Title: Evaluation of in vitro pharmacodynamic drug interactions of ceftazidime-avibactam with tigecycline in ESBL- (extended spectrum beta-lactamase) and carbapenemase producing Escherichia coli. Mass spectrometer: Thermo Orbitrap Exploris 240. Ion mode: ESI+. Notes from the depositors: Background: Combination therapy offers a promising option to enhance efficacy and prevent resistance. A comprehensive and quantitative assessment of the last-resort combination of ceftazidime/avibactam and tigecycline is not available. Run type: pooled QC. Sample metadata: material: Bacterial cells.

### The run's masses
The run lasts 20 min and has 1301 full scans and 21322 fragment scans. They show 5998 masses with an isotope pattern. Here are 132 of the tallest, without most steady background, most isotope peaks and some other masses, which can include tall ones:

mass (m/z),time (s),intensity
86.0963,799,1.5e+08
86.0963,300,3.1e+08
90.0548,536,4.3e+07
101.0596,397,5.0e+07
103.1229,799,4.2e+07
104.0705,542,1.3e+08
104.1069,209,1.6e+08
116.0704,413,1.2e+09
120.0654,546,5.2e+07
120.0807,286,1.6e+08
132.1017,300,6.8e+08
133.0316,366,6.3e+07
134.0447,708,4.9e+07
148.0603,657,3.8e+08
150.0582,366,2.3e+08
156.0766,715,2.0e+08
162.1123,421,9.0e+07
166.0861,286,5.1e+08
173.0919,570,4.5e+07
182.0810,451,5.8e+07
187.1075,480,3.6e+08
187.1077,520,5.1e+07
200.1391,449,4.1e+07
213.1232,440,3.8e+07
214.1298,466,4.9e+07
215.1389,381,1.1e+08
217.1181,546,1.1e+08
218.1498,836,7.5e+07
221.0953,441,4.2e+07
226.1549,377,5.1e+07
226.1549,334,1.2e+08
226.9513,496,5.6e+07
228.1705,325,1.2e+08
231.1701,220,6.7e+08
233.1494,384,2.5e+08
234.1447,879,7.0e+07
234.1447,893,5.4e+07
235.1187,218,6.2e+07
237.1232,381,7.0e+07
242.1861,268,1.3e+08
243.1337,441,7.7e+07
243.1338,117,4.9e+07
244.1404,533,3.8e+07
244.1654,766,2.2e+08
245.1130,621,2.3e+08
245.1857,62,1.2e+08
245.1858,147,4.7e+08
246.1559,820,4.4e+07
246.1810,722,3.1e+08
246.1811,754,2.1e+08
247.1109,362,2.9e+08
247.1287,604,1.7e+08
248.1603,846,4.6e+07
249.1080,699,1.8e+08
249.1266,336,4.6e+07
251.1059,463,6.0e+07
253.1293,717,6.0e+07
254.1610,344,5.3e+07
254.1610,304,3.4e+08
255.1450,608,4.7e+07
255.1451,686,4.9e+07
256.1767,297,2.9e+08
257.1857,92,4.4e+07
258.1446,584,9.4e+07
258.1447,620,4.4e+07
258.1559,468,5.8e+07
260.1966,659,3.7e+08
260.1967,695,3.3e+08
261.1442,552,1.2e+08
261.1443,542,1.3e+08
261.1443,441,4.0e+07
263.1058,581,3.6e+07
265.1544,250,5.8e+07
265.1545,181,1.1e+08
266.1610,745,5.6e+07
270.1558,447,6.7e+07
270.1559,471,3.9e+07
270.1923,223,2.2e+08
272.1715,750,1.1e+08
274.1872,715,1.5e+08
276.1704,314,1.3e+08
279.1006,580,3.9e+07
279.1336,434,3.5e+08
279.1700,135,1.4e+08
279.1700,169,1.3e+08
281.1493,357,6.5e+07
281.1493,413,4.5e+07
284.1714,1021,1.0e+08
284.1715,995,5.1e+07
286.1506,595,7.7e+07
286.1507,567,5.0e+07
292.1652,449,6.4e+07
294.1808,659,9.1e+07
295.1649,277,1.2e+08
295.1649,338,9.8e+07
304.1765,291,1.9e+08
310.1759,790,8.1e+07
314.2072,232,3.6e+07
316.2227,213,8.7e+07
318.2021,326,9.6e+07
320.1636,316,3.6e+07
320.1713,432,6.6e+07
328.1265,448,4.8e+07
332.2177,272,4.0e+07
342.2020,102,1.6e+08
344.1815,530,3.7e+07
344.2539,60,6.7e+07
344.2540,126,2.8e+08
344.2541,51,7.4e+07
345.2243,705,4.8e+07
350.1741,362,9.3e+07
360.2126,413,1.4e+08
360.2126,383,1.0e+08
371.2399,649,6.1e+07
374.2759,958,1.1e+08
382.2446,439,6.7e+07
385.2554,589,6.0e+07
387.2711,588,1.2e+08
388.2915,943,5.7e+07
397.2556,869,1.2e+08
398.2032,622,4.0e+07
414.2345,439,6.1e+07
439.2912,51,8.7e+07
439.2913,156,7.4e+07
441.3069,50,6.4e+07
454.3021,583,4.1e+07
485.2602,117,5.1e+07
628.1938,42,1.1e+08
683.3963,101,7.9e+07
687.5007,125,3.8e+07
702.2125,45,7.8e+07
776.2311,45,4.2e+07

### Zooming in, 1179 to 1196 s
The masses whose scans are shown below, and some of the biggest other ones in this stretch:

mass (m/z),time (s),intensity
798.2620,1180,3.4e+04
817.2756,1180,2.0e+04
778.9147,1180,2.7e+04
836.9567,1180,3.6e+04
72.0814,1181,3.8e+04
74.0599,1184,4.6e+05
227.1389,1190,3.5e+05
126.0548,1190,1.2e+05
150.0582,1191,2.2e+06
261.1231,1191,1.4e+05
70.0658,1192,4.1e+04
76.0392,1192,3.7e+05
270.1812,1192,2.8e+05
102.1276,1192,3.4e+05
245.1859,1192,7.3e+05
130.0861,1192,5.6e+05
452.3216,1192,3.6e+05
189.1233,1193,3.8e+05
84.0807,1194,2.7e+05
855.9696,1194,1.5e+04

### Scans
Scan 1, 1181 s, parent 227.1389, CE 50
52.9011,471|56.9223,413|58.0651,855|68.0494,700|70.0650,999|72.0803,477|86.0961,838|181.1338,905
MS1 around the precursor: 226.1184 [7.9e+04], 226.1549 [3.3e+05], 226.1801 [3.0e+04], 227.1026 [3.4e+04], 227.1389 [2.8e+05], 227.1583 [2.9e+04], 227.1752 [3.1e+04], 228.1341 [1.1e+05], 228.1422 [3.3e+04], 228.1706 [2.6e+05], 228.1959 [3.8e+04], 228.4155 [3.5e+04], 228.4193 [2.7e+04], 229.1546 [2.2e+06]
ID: C11H19N2O3+; most likely C11H18N2O3 as [M+H]+. No structure assigned.
Peak formulas, by exact mass: 58.0651: C3H8N+; 68.0494: C4H6N+; 70.0650: C4H8N+; 72.0803: C4H10N+; 86.0961: C5H12N+; 181.1338: C10H17N2O+ loss of CH2O2
Candidates for C11H18N2O3 [M+H]+, with the chance of each: cyclo(L-Leu-L-4-Hyp), CC(C)CC1NC(=O)C2CC(O)CN2C1=O (12%); CC(C)CC1NC(=O)C2C(O)CCN2C1=O (10%); CCC(C)C1NC(=O)C2C(O)CCN2C1=O (7%); CCC(C)C1NC(=O)C2CCC(O)N2C1=O (4%); Staphyloamide A, CCC(C)C1NC(=O)C2(O)CCCN2C1=O (4%); not listed (63%)

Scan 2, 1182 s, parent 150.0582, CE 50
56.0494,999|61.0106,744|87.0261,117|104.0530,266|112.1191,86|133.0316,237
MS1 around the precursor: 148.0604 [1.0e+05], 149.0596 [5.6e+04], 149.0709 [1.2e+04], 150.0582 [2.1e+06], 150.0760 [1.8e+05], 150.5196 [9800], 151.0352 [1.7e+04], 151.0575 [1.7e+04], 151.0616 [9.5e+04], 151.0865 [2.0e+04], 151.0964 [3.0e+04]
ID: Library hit: Methionine; C5H11NO2S; [M+H]+; CSCCC(N)C(=O)O.
Peak formulas, by exact mass: 56.0494: C3H6N+ loss of C2H6O2S; 61.0106: C2H5S+ loss of C3H7NO2; 87.0261: C4H7S+ loss of CH5NO2; 104.0530: C4H10NS+ loss of CH2O2; 133.0316: C5H9O2S+ loss of NH3

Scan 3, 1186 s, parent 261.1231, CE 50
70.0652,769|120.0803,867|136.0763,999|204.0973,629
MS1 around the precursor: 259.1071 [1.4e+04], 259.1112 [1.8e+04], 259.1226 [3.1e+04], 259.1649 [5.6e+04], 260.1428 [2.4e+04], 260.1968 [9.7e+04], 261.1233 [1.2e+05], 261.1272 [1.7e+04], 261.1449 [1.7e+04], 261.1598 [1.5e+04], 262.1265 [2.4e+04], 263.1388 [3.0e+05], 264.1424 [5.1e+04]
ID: C14H17N2O3+; most likely C14H16N2O3 as [M+H]+. No structure assigned. Likely class: Carboxylic acids and derivatives.
Peak formulas, by exact mass: 70.0652: C4H8N+; 120.0803: C8H10N+; 136.0763: C8H10NO+
Candidates for C14H16N2O3 [M+H]+, with the chance of each: cyclo(tyrosyl-prolyl), O=C1NC(Cc2ccc(O)cc2)C(=O)N2CCCC12 (43%); not listed (57%)

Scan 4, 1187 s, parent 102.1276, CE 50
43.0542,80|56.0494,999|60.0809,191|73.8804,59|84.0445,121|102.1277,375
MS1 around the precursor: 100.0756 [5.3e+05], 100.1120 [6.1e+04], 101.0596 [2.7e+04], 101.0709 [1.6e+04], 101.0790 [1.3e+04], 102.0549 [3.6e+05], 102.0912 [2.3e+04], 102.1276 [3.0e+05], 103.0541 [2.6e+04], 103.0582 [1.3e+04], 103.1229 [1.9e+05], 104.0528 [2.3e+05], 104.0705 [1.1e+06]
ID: C6H16N+; most likely C6H15N as [M+H]+. No structure assigned. The spectrum may be mixed.

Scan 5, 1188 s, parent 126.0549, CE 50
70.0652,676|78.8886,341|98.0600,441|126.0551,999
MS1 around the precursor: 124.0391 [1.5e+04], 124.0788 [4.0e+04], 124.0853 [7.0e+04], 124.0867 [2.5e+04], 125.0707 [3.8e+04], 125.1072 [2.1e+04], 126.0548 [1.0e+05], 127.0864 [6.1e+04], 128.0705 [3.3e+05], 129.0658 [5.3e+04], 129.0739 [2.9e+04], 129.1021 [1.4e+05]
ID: C6H8NO2+; most likely C6H7NO2 as [M+H]+. No structure assigned.
Peak formulas, by exact mass: 70.0652: C4H8N+ loss of C2O2; 98.0600: C5H8NO+ loss of CO; 126.0551: C6H8NO2+ (precursor)
Candidates, with the chance of each: 4-prop-2-enylazetidine-2,3-dione, C=CCC1NC(=O)C1=O as [M+H]+ (8%); O=C1CCCC(C(=O)O)N1 as [M+H-H2O]+ (4%); 4-prop-1-enyl-3H-1,3-oxazol-2-one, CC=Cc1coc(=O)[nH]1 as [M+H]+ (3%); not listed (85%)

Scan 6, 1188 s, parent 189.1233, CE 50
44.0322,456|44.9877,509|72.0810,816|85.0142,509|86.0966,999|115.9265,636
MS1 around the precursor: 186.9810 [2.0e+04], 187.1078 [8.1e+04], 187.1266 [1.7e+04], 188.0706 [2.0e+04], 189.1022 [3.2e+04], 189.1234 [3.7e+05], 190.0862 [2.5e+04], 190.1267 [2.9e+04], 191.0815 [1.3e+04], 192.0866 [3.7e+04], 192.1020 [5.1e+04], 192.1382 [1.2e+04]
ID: Best ion formula, uncertain: C8H17N2O3+. Much of the strong signal is not assigned to this ion.

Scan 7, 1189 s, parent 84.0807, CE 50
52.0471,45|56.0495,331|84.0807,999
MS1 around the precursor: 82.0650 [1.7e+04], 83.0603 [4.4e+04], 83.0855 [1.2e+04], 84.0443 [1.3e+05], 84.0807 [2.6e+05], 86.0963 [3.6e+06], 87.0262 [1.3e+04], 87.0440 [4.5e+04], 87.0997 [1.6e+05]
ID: Ion formula C5H10N+; adduct and structure open. This scan alone may not settle the call.
Peak formulas, by exact mass: 56.0495: C3H6N+ loss of C2H4; 84.0807: C5H10N+ (precursor)
Candidates for C5H9N [M+H]+, with the chance of each: Pentanenitrile, CCCCC#N (14%); 2-Methylbutyronitrile, CCC(C)C#N (6%); not listed (80%)

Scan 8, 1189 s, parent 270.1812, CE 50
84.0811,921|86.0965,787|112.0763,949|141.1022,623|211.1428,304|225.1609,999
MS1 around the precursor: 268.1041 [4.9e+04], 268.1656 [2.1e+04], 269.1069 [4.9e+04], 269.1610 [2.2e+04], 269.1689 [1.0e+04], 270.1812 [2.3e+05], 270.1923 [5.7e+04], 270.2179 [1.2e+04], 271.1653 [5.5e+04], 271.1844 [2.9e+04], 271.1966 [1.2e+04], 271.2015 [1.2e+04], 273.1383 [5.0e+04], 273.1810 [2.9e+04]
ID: Ion formula C13H24N3O3+; adduct and structure open. Likely class: Carboxylic acids and derivatives.
Peak formulas, by exact mass: 84.0811: C5H10N+; 86.0965: C5H12N+; 112.0763: C6H10NO+; 141.1022: C7H13N2O+

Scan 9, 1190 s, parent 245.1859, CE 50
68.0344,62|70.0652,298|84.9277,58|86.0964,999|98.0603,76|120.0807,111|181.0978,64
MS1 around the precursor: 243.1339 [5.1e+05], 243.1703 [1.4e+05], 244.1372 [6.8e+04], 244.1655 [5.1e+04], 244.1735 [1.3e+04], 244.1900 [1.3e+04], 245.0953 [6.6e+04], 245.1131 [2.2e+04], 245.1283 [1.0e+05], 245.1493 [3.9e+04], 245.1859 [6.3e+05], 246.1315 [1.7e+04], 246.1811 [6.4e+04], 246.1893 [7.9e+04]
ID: Tentatively H-Leu-Ile-OH, CCC(C)C(NC(=O)C(N)CC(C)C)C(=O)O or a related isomer (C12H24N2O3, [M+H]+). Likely class: Carboxylic acids and derivatives.
Peak formulas, by exact mass: 70.0652: C4H8N+; 86.0964: C5H12N+; 98.0603: C5H8NO+; 120.0807: C8H10N+

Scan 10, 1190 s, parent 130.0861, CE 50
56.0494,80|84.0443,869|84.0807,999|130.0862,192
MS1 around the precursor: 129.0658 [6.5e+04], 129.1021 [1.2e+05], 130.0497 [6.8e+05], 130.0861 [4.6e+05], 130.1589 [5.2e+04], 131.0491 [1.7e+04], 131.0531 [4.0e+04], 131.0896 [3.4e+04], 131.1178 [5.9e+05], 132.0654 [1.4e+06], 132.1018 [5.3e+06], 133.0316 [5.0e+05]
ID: Tentatively Pipecolic acid, O=C(O)C1CCCCN1 (C6H11NO2, [M+H]+). Likely class: Carboxylic acids and derivatives. The spectrum may be mixed.
Peak formulas, by exact mass: 56.0494: C3H6N+ loss of C3H6O2; 84.0443: C4H6NO+ loss of C2H6O; 84.0807: C5H10N+ loss of CH2O2; 130.0862: C6H12NO2+ (precursor)
Candidates for C6H11NO2 [M+H]+, with the chance of each: Pipecolic acid, O=C(O)C1CCCCN1 (70%); not listed (30%)

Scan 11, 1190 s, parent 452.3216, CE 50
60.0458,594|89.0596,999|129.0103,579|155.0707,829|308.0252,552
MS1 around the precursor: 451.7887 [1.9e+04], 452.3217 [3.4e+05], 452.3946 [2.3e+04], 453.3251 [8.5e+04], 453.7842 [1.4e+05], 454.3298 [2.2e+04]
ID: Tentatively Bis[2-(2-butoxyethoxy)ethyl] hexandioate, CCCCOCCOCCOC(=O)CCCCC(=O)OCCOCCOCCCC or a related isomer (C22H42O8, [M+NH4]+).
Peak formulas, by exact mass: 89.0596: C4H9O2+; 155.0707: C8H11O3+
Candidates for C22H42O8 [M+NH4]+, with the chance of each: Bis[2-(2-butoxyethoxy)ethyl] hexandioate, CCCCOCCOCCOC(=O)CCCCC(=O)OCCOCCOCCCC (42%); not listed (58%)

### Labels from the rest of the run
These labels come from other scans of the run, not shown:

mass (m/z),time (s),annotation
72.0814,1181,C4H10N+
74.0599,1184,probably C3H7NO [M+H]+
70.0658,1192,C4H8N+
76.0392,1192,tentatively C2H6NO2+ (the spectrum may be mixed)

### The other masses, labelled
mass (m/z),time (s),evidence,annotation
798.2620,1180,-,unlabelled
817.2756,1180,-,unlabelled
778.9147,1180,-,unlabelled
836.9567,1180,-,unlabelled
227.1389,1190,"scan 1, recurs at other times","probably C11H18N2O3 [M+H]+ (perhaps background, or a peak's tail)"
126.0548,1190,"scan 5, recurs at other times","probably C6H7NO2 [M+H]+ (perhaps background, or a peak's tail)"
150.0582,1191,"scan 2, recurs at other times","putatively Methionine, C5H11NO2S [M+H]+ (perhaps background, or a peak's tail)"
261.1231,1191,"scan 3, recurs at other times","probably C14H16N2O3 [M+H]+ (perhaps background, or a peak's tail)"
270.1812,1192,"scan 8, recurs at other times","C13H24N3O3+ (perhaps background, or a peak's tail)"
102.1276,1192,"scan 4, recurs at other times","probably C6H15N [M+H]+ (the spectrum may be mixed) (perhaps background, or a peak's tail)"
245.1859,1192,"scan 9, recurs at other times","tentatively H-Leu-Ile-OH or an isomer, C12H24N2O3 [M+H]+ (perhaps background, or a peak's tail)"
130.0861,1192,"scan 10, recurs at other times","tentatively Pipecolic acid, C6H11NO2 [M+H]+ (the spectrum may be mixed) (perhaps background, or a peak's tail)"
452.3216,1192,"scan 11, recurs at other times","tentatively Bis[2-(2-butoxyethoxy)ethyl] hexandioate or an isomer, C22H42O8 [M+NH4]+, usually a lab contaminant (perhaps background, or a peak's tail)"
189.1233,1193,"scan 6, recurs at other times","tentatively C8H17N2O3+ (the spectrum may be mixed) (perhaps background, or a peak's tail)"
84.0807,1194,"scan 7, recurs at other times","probably C5H10N+ (perhaps background, or a peak's tail)"
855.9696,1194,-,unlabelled